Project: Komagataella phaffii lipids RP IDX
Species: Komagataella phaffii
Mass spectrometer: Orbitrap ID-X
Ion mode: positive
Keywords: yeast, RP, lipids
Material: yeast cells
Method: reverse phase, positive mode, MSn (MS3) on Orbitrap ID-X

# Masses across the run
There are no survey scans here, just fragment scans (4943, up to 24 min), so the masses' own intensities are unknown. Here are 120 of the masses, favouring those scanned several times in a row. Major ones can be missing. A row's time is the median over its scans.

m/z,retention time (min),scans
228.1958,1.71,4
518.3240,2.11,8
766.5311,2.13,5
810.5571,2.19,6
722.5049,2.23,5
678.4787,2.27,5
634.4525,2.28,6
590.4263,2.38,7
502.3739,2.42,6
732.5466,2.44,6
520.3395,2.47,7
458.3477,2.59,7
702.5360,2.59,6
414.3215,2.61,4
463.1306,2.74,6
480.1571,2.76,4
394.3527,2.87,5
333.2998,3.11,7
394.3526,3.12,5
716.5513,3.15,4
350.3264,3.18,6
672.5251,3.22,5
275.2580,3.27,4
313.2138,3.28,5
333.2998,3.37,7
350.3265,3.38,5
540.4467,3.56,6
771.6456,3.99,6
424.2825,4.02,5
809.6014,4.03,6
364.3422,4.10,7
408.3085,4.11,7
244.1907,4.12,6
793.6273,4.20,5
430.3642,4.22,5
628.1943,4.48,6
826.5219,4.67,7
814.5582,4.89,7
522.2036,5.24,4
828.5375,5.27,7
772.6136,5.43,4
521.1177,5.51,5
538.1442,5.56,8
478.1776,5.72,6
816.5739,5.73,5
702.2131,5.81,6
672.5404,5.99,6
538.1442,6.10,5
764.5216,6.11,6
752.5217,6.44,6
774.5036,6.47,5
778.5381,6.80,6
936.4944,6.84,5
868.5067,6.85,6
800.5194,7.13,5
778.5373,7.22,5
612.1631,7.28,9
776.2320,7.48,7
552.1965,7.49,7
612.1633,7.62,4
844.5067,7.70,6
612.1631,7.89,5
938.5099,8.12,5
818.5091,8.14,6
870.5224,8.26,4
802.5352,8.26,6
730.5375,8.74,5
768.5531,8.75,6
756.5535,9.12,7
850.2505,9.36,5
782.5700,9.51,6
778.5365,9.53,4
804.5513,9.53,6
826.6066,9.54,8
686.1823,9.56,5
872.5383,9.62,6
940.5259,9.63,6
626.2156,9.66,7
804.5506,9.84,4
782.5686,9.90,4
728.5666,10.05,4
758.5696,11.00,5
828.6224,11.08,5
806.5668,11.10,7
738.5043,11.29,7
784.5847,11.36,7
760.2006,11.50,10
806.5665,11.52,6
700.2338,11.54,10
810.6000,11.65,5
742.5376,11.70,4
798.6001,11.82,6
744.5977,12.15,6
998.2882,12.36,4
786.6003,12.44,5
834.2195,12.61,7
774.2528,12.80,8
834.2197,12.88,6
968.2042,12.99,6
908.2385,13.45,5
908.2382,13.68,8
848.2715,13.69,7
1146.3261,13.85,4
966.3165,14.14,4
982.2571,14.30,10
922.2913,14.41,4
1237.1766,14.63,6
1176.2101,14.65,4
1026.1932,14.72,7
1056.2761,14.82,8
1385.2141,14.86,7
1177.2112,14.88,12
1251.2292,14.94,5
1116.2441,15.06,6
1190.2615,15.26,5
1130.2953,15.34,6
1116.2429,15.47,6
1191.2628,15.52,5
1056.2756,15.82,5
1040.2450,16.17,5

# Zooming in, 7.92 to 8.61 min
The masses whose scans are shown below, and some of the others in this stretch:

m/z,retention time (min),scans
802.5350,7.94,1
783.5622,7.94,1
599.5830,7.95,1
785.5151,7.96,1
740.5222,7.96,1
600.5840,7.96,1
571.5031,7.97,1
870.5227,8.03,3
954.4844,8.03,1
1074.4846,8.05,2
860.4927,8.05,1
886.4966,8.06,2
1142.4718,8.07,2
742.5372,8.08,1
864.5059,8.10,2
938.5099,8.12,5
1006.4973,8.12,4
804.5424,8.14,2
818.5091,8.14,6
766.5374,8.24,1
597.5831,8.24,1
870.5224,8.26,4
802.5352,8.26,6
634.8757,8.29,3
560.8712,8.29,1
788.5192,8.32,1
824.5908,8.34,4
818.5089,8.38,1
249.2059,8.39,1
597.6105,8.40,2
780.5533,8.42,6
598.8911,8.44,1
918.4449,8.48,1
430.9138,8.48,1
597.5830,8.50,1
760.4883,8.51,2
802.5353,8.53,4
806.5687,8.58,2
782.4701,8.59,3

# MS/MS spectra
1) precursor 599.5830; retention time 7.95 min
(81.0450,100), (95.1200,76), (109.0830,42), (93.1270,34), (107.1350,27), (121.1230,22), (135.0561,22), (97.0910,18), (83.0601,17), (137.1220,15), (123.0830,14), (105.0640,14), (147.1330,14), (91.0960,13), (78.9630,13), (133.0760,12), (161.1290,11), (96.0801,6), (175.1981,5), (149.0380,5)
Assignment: Low-mass fragments fit 133.0760 C8H9N2+, 83.0601 C4H7N2+, 81.0450 C4H5N2+.

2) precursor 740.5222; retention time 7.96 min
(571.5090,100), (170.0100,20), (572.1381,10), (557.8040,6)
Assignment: The ion is C41H75NO8P+. Estimated probability 0.97. Class: Glycerophospholipids. This scan alone may not settle the call.
Peak formulas, by exact mass:
571.5090: C38H67O3+ (C3H8NO5P lost)

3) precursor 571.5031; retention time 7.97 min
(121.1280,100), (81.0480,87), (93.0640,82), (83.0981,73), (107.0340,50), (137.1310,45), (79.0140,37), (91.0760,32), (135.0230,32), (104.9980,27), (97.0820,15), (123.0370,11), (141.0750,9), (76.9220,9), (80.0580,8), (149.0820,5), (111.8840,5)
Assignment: Low-mass fragments fit 149.0820 C7H9N4+, 107.0340 C3H7O4+.

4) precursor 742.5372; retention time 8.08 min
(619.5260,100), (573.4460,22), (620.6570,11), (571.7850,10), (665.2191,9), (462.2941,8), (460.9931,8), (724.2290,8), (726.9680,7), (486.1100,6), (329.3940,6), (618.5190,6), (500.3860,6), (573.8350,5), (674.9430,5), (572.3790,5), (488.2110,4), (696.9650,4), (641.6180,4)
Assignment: Tentative composition C41H77NO8P+.

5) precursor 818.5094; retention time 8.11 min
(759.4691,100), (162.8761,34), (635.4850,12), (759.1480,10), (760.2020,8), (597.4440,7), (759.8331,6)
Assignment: Tentative composition C44H78KNO8P+. Another ion of the same compound would help confirm this. Estimated probability 0.72.
Peak formulas, by exact mass:
759.4691: C42H73KO7P+ (C2H5NO lost)

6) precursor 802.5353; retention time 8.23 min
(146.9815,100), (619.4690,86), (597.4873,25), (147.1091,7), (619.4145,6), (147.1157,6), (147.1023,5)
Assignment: Likely formula C44H78NO8P ([M+Na]+, ion C44H78NNaO8P+). Estimated probability 0.94. Class: Glycerophospholipids.
Peak formulas, by exact mass:
146.9815: C2H5NaO4P+
147.1157: C11H15+
597.4873: C39H65O4+

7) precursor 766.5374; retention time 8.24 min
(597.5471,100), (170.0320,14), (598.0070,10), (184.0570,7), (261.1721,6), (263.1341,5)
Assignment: Tentatively the lipid PE 38:5 (C43H76NO8P, [M+H]+). Estimated probability 0.53.
Peak formulas, by exact mass:
597.5471: C40H71NO2+•

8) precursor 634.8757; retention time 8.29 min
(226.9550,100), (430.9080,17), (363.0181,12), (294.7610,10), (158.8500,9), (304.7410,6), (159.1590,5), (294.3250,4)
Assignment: Likely salt cluster ion. Estimated probability 0.65.

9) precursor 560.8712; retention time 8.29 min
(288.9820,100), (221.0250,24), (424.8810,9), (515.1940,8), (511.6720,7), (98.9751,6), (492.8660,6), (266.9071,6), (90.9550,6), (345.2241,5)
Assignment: Likely inorganic or metal-containing ion. Estimated probability 0.65.

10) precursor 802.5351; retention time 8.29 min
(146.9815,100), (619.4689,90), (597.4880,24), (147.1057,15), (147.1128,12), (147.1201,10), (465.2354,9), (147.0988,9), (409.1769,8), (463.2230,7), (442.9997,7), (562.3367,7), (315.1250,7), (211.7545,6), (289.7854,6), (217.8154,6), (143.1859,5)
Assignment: Likely formula C44H78NO8P ([M+Na]+, ion C44H78NNaO8P+). Estimated probability 0.90. Class: Glycerophospholipids.
Peak formulas, by exact mass:
146.9815: C2H5NaO4P+
463.2230: C25H36O6P+
597.4880: C39H65O4+

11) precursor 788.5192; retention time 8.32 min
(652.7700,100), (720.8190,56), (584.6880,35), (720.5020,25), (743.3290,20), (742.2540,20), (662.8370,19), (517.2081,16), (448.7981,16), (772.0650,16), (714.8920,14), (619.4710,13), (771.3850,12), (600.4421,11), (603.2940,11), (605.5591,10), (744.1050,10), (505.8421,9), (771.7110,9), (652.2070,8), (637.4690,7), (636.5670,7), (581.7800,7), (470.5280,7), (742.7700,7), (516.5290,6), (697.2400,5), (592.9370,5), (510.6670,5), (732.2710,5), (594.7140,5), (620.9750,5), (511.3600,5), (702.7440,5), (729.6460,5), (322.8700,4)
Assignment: The ion is C43H76NNaO8P+. Another ion of the same compound would help confirm this. Much of the strong signal is not assigned to this ion.

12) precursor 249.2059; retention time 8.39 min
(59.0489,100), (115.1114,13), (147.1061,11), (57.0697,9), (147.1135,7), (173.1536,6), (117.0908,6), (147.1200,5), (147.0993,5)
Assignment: Likely formula C13H28O4 ([M+H]+, ion C13H29O4+). Estimated probability 0.97. Class: Organooxygen compounds.
Candidates for C13H28O4 [M+H]+, with the chance of each:
Tri(propylene glycol) butyl ether, CCCCOCC(C)OCC(C)OCC(C)O 11%
2-[2-(2-butoxypropoxy)propoxy]propan-1-ol, CCCCOC(C)COC(C)COC(C)CO 4%
3-[3-(3-butoxypropoxy)propoxy]propan-1-ol, CCCCOCCCOCCCOCCCO 3%
something else 82%
Peak formulas, by exact mass:
57.0697: C4H9+ (C9H20O4 lost)
59.0489: C3H7O+ (C10H22O3 lost)
115.1114: C7H15O+ (C6H14O3 lost)
117.0908: C6H13O2+ (C7H16O2 lost)
173.1536: C10H21O2+ (C3H8O2 lost)

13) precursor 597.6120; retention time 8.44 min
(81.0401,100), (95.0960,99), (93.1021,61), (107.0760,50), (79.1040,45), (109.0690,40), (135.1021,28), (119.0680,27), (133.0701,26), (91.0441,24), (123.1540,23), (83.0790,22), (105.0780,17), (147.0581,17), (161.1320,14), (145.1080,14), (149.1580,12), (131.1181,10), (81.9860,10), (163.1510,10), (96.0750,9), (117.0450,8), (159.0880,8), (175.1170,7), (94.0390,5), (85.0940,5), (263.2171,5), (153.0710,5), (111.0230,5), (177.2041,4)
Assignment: Low-mass fragments fit 161.1320 C12H17+, 145.1080 C5H13N4O+, 131.1181 C6H15N2O+.

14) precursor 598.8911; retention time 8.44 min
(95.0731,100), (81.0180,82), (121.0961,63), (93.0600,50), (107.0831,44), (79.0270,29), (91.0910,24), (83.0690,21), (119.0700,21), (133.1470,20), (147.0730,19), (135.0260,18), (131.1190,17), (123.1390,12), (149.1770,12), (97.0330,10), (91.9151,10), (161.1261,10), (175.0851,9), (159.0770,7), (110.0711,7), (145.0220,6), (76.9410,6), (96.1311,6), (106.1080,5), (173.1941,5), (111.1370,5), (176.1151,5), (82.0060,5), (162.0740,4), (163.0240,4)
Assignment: Low-mass fragments fit 119.0700 C5H11O3+, 110.0711 C5H8N3+.

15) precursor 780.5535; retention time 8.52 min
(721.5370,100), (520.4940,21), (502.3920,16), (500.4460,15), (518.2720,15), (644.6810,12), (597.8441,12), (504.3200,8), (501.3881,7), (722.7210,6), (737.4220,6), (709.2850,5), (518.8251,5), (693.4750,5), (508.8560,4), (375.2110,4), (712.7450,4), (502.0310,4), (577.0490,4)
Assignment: Tentatively the lipid PC 36:5 (C44H78NO8P, [M+H]+). Estimated probability 0.59.
Peak formulas, by exact mass:
375.2110: C29H27+
500.4460: C33H58NO2+
721.5370: C42H76NO6P+•

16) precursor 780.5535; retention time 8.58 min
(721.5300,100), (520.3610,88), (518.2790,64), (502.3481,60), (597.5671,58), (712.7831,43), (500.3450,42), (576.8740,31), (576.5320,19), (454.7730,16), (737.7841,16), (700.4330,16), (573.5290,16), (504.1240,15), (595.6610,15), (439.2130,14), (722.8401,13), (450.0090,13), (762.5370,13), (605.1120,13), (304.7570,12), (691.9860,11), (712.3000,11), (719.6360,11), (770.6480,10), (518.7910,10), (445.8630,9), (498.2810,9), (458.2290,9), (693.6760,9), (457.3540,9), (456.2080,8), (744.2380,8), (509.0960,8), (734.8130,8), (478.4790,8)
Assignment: Tentative composition C44H79NO8P+. Much of the strong signal is not assigned to this ion.

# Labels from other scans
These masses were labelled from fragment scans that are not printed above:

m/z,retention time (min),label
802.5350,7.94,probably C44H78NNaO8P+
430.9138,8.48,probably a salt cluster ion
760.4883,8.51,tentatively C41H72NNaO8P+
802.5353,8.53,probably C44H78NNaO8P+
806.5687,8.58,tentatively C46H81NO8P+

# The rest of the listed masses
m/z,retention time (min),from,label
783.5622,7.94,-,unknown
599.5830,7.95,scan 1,unknown
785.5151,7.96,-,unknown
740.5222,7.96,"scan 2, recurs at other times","probably C41H75NO8P+ (perhaps background, or a peak's tail)"
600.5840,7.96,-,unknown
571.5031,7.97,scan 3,unknown
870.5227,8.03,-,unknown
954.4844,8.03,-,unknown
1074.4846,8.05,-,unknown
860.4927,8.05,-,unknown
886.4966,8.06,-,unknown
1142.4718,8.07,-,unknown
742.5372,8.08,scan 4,tentatively C41H77NO8P+
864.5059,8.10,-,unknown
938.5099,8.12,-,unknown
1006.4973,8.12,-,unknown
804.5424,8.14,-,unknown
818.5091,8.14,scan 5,tentatively C44H78KNO8P+
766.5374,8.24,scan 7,"tentatively PE 38:5, C43H76NO8P [M+H]+"
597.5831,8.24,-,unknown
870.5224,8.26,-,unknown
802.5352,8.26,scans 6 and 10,probably C44H78NO8P [M+Na]+
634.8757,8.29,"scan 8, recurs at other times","probably a salt cluster ion (perhaps background, or a peak's tail)"
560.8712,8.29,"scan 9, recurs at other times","probably an inorganic or metal-containing ion (perhaps background, or a peak's tail)"
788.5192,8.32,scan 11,probably C43H76NNaO8P+ (the spectrum may be mixed)
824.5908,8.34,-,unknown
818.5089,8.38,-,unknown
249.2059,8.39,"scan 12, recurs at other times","probably C13H28O4 [M+H]+ (perhaps background, or a peak's tail)"
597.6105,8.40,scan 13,unknown
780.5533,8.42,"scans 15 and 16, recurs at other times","tentatively PC 36:5, C44H78NO8P [M+H]+ (perhaps background, or a peak's tail)"
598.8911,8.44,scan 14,unknown
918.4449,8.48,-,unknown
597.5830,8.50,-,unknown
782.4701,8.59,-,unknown